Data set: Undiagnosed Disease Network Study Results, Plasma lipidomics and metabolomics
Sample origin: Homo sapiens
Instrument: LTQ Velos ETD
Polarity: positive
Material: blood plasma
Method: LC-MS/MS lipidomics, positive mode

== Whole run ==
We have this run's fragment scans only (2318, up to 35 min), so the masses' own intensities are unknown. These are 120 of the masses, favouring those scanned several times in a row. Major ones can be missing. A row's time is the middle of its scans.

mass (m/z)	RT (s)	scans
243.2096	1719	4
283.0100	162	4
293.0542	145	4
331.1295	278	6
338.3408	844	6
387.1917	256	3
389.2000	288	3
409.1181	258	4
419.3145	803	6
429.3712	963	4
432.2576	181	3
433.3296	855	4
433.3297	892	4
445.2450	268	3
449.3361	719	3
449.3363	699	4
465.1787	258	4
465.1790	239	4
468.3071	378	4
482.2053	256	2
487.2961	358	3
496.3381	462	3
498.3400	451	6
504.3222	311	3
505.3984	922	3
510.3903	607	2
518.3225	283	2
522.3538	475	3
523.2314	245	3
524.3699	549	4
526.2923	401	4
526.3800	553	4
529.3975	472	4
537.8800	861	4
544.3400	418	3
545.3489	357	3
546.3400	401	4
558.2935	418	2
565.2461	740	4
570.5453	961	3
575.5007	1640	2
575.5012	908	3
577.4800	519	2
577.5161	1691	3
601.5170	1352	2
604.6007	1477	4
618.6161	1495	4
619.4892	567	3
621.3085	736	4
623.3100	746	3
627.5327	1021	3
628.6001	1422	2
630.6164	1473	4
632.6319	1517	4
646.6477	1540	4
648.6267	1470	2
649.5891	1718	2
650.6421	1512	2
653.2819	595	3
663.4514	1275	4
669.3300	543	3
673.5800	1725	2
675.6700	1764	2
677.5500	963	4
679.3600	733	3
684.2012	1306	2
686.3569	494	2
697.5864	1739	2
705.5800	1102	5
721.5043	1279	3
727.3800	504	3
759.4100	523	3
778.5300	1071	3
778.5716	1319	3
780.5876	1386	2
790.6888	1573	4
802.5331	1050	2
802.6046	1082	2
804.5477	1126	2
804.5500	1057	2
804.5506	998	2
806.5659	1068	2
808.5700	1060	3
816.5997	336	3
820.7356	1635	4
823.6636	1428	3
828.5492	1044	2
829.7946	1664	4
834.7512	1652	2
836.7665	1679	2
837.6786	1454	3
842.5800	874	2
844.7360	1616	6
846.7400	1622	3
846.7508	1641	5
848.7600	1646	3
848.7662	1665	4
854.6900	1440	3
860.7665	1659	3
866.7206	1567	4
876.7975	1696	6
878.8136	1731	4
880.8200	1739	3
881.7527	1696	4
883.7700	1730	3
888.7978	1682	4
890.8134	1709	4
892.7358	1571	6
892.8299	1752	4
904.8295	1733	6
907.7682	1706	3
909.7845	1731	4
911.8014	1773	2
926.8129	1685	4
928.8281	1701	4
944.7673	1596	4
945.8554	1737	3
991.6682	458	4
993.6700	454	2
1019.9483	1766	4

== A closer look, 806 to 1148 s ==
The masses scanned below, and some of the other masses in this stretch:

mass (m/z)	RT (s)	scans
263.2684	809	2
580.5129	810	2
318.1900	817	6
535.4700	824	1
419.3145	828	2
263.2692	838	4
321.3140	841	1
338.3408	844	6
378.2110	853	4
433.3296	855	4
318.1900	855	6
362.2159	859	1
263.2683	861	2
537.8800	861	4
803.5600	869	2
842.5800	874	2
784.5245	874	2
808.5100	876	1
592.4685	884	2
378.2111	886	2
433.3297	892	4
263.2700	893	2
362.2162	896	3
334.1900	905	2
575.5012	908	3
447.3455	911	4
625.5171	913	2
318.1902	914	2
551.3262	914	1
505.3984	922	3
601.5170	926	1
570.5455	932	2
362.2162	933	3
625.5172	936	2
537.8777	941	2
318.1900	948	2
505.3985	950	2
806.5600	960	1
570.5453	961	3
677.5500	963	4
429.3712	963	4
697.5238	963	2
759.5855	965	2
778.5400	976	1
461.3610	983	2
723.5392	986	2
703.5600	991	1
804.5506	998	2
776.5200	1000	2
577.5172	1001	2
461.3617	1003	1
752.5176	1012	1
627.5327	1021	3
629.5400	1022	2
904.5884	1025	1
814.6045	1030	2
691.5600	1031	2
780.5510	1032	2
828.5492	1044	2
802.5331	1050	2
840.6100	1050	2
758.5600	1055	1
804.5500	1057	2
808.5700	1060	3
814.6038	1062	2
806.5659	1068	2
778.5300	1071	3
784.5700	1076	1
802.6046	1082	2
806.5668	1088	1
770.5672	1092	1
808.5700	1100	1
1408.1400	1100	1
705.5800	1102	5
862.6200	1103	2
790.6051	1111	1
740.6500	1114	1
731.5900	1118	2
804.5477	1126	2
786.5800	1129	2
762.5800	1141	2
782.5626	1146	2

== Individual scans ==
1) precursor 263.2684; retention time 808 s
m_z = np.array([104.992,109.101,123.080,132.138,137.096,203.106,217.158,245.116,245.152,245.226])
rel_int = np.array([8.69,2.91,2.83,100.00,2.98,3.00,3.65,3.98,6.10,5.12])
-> Ion formula probably C14H35N2O2+. (p = 0.74).
Peaks: 132.138 C7H18NO+

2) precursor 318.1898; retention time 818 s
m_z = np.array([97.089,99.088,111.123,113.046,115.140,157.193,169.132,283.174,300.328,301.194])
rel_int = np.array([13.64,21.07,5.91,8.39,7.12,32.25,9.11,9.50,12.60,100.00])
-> Composition C15H28NO6+; not identified further. A better scan would help confirm this. Some main peaks are unassigned, so the spectrum may be mixed.

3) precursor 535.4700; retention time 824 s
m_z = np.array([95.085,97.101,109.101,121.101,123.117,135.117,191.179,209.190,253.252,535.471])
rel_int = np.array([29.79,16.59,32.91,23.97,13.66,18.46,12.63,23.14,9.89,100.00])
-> Ion formula probably C34H63O4+.
Peaks: 95.085 C7H11+ | 97.101 C7H13+ | 109.101 C8H13+ | 121.101 C9H13+ | 123.117 C9H15+ | 135.117 C10H15+ | 191.179 C14H23+ | 209.190 C14H25O+ | 253.252 C17H33O+ | 535.471 C34H63O4+ (precursor)

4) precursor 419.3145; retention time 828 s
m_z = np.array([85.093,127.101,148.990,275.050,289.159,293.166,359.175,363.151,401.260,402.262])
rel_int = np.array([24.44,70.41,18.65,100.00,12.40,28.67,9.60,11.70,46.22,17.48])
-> Composition C26H43O4+; not identified further. A better scan would help confirm this. Some main peaks are unassigned, so the spectrum may be mixed.

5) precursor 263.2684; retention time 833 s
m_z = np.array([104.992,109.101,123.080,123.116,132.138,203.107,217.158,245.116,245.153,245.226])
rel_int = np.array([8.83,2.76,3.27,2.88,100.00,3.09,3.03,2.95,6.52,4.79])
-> Ion formula probably C14H35N2O2+. (p = 0.74).
Peaks: 132.138 C7H18NO+

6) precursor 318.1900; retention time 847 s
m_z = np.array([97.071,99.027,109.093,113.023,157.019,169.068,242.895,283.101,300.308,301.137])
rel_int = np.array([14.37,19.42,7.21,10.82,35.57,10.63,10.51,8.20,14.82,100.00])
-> Composition C15H28NO6+; not identified further. A better scan would help confirm this. Some main peaks are unassigned, so the spectrum may be mixed.

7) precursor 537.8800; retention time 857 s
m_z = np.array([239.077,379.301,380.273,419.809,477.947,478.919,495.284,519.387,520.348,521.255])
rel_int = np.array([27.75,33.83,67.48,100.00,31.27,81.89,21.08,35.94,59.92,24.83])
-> Reads as inorganic or metal-containing ion. A better scan would help confirm this. (p = 0.78)

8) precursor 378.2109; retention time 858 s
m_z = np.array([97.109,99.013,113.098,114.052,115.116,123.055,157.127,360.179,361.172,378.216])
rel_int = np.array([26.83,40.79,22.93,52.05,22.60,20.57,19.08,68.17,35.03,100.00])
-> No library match. Formula: undetermined. Small ions: 123.055 C6H7N2O+.

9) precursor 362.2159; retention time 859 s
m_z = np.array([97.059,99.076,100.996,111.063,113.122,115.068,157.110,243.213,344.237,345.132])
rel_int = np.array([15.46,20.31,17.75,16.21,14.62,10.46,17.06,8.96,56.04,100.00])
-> Composition C17H32NO7+; not identified further. A better scan would help confirm this.

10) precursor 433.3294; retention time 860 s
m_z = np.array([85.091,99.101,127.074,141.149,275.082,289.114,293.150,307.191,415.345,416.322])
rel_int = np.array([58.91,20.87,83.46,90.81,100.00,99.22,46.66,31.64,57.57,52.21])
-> Ion formula probably C27H45O4+. Some main peaks are unassigned, so the spectrum may be mixed.

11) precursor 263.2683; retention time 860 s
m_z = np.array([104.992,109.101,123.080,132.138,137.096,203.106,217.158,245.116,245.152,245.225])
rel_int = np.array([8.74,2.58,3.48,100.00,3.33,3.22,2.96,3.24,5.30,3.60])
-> Ion formula probably C14H35N2O2+. (p = 0.74).
Peaks: 132.138 C7H18NO+

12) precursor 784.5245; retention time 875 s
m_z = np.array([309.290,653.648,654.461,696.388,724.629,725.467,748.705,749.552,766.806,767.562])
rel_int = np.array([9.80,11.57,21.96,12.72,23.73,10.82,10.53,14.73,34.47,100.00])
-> Ion formula probably C46H75NO7P+. A better scan would help confirm this. Some main peaks are unassigned, so the spectrum may be mixed.

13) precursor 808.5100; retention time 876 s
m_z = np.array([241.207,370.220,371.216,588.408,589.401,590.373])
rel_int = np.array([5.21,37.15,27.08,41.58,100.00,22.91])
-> Ion formula probably C48H69N3NaO6+. The selected precursor is its M+2 isotope peak. (p = 0.57)

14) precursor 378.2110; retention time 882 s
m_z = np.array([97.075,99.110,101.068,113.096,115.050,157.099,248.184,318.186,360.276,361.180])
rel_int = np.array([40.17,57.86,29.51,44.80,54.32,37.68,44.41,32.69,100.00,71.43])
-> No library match. Formula: undetermined. Small ions: 115.050 C4H7N2O2+, 97.075 C5H9N2+.

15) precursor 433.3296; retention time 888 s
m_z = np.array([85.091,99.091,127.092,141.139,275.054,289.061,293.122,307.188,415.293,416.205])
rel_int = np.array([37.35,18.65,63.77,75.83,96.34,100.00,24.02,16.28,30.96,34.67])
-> Ion formula probably C27H45O4+. A better scan would help confirm this. Some main peaks are unassigned, so the spectrum may be mixed.

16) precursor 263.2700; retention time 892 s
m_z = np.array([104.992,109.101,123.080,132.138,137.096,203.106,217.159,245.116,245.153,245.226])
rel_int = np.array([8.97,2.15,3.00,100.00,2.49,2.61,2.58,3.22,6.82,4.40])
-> Ion formula probably C14H35N2O2+. (p = 0.74).
Peaks: 132.138 C7H18NO+

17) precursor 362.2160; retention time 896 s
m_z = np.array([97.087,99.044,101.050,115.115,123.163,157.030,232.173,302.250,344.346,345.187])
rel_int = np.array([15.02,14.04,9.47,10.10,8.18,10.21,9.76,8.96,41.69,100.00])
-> Composition C17H32NO7+; not identified further. A better scan would help confirm this.

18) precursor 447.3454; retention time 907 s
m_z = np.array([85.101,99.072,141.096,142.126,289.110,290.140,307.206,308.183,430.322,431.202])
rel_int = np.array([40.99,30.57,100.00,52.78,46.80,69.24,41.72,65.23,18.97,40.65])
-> Ion formula probably C28H47O4+. Some main peaks are unassigned, so the spectrum may be mixed.

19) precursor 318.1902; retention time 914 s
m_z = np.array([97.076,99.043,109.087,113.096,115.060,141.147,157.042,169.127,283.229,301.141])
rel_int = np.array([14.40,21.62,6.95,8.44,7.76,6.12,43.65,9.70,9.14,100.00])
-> Composition C15H28NO6+; not identified further. A better scan would help confirm this. Some main peaks are unassigned, so the spectrum may be mixed.

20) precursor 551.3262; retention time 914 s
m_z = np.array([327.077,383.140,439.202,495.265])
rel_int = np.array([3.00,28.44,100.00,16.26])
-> [M+H]+ of C34H47O4P; best candidate, uncertain: bis(2,4-ditert-butylphenyl) phenyl phosphate, CC(C)(C)c1ccc(OP(=O)(Oc2ccccc2)Oc2ccc(C(C)(C)C)cc2C(C)(C)C)c(C(C)(C)C)c1. (p = 0.55). Likely class: Organic phosphoric acids and derivatives.
Peaks: 383.140 C22H24O4P+ | 439.202 C26H32O4P+ | 495.265 C30H40O4P+ (C4H8 lost)
Chance of each structure for C34H47O4P [M+H]+: 0.55 bis(2,4-ditert-butylphenyl) phenyl phosphate, CC(C)(C)c1ccc(OP(=O)(Oc2ccccc2)Oc2ccc(C(C)(C)C)cc2C(C)(C)C)c(C(C)(C)C)c1 | 0.45 not listed

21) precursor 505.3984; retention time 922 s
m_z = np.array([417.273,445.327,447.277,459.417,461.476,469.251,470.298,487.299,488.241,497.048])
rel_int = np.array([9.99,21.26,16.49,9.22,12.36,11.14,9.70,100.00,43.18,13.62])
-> Ion formula probably C30H53N2O4+. A better scan would help confirm this.

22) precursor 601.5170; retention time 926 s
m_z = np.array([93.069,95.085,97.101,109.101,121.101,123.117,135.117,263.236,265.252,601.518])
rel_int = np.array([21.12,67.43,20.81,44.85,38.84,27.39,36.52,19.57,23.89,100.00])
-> Ion C39H69O4+, likely [M+H-H2O]+ of C39H70O5; structure open. (p = 0.84).
Peaks: 93.069 C7H9+ | 95.085 C7H11+ | 97.101 C7H13+ | 109.101 C8H13+ | 121.101 C9H13+ | 123.117 C9H15+ | 135.117 C10H15+ | 263.236 C18H31O+ | 265.252 C18H33O+ | 601.518 C39H69O4+ (precursor)

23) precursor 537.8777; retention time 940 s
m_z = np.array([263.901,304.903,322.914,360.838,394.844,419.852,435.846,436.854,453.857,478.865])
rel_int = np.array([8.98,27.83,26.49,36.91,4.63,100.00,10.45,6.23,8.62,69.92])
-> Reads as inorganic or metal-containing ion. (p = 0.80)

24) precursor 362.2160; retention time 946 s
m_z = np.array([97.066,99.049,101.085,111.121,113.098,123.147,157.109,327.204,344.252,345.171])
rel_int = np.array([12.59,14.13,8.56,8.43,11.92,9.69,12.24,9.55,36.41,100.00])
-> Composition C17H32NO7+; not identified further. A better scan would help confirm this.

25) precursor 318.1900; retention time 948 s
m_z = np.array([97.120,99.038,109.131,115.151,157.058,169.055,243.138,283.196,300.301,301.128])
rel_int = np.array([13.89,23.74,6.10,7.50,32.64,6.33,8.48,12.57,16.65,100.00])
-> Composition C15H28NO6+; not identified further. A better scan would help confirm this. Some main peaks are unassigned, so the spectrum may be mixed.

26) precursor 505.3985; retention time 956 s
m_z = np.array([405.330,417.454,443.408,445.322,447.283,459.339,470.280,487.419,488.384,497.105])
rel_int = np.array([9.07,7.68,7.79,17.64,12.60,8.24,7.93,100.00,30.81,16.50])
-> Ion formula probably C30H53N2O4+. A better scan would help confirm this.

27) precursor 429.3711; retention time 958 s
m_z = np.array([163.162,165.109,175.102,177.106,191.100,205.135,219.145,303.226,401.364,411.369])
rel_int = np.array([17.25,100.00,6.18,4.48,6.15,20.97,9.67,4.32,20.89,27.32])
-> Composition C29H49O2+; not identified further. A better scan would help confirm this. Some main peaks are unassigned, so the spectrum may be mixed.

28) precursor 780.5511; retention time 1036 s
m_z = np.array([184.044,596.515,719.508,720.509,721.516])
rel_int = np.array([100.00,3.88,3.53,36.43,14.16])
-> Ion formula probably C44H79NO8P+. (p = 0.82). Likely class: Glycerophospholipids.
Peaks: 720.509 C42H73O7P+•

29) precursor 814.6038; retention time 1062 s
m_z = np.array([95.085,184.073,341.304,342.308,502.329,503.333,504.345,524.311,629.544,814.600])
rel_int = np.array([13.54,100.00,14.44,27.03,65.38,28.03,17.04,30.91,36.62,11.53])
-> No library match. Formula: undetermined. Small ions: 95.085 C7H11+.

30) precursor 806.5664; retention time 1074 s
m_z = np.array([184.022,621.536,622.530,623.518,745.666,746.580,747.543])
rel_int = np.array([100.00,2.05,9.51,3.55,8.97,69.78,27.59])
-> Ion formula probably C46H81NO8P+. A better scan would help confirm this.

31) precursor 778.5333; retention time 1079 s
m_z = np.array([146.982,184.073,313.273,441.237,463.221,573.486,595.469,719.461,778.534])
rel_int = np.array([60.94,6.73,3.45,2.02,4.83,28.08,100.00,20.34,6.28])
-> Ion formula probably C42H78NNaO8P+. (p = 0.51). Likely class: Glycerophospholipids.
Peaks: 146.982 C2H5NaO4P+ | 463.221 C23H37NaO6P+ | 719.461 C39H69NaO8P+ (C3H9N lost) | 778.534 C42H78NNaO8P+ (precursor)

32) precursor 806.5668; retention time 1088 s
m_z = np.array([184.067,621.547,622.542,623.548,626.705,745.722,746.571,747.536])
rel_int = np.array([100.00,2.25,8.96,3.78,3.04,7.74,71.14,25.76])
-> Ion formula probably C46H81NO8P+. A better scan would help confirm this.

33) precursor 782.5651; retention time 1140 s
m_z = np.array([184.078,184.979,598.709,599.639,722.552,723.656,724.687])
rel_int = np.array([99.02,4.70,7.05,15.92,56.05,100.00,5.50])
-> Composition C44H81NO8P+; not identified further. Some main peaks are unassigned, so the spectrum may be mixed.

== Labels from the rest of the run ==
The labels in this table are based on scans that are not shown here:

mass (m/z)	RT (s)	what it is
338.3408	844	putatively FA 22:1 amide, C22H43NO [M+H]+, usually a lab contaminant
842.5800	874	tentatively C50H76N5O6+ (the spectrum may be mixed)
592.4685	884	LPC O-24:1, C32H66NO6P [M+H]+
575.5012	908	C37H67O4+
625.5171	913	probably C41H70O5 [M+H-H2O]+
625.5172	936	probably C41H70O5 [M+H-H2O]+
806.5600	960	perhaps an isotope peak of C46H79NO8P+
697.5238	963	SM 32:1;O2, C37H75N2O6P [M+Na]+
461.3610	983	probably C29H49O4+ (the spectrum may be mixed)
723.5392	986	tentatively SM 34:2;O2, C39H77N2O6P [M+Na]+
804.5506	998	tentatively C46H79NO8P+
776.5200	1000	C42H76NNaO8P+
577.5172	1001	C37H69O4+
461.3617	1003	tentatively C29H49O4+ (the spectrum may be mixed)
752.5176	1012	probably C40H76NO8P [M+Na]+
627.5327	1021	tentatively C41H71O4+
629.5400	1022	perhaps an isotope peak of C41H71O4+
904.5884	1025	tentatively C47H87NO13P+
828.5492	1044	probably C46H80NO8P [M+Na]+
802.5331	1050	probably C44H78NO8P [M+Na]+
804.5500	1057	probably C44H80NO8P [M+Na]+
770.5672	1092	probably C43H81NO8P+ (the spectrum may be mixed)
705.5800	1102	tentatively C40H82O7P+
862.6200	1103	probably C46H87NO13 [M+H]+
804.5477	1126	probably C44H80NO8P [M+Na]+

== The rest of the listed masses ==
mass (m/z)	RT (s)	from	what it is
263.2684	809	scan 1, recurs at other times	tentatively C14H35N2O2+ (perhaps background, or a peak's tail)
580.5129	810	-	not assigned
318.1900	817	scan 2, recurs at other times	probably C15H28NO6+ (the spectrum may be mixed) (perhaps background, or a peak's tail)
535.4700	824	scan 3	tentatively C34H63O4+
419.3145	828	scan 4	probably C26H43O4+ (the spectrum may be mixed)
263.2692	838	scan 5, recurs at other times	tentatively C14H35N2O2+ (perhaps background, or a peak's tail)
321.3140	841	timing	probably [M+H-NH3]+ of the molecule that gives 338.3408 (putatively FA 22:1 amide), usually a lab contaminant
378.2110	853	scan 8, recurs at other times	not assigned (perhaps background, or a peak's tail)
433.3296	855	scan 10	tentatively C27H45O4+ (the spectrum may be mixed)
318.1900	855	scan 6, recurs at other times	probably C15H28NO6+ (the spectrum may be mixed) (perhaps background, or a peak's tail)
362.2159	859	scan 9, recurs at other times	probably C17H32NO7+ (perhaps background, or a peak's tail)
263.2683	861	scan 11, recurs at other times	tentatively C14H35N2O2+ (perhaps background, or a peak's tail)
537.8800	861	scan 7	probably an inorganic or metal-containing ion
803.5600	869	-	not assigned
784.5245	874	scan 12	tentatively C46H75NO7P+ (the spectrum may be mixed)
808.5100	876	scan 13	perhaps an isotope peak of C48H69N3NaO6+
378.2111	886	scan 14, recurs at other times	not assigned (perhaps background, or a peak's tail)
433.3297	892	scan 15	tentatively C27H45O4+ (the spectrum may be mixed)
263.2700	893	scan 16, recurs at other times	tentatively C14H35N2O2+ (perhaps background, or a peak's tail)
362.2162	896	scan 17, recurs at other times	probably C17H32NO7+ (perhaps background, or a peak's tail)
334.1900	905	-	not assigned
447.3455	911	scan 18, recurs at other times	tentatively C28H47O4+ (the spectrum may be mixed) (perhaps background, or a peak's tail)
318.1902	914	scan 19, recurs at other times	probably C15H28NO6+ (the spectrum may be mixed) (perhaps background, or a peak's tail)
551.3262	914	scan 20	tentatively bis(2,4-ditert-butylphenyl) phenyl phosphate, C34H47O4P [M+H]+, usually a lab contaminant
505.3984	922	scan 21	tentatively C30H53N2O4+
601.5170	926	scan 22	probably C39H70O5 [M+H-H2O]+
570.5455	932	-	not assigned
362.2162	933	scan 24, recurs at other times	probably C17H32NO7+ (perhaps background, or a peak's tail)
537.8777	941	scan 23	probably an inorganic or metal-containing ion
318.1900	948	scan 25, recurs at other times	probably C15H28NO6+ (the spectrum may be mixed) (perhaps background, or a peak's tail)
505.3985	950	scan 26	tentatively C30H53N2O4+
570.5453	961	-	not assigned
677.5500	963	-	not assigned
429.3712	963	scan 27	probably C29H49O2+ (the spectrum may be mixed)
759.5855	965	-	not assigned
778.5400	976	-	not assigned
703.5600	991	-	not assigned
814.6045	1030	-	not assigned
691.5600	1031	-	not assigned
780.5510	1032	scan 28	tentatively C44H79NO8P+
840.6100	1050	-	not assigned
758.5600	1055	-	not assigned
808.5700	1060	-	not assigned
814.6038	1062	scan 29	not assigned
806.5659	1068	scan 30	tentatively C46H81NO8P+
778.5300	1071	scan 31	tentatively C42H78NNaO8P+
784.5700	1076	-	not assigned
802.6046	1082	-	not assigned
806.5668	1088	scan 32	tentatively C46H81NO8P+
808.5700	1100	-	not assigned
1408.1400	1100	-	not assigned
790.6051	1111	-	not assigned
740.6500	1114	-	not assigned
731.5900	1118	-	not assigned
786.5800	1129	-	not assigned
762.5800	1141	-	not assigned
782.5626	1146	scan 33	probably C44H81NO8P+ (the spectrum may be mixed)

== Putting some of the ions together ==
- At 844 s, 2 masses probably come from one molecule, putatively FA 22:1 amide (C22H43NO), usually a lab contaminant: 338.3408 [M+H]+ and 321.3140 [M+H-NH3]+.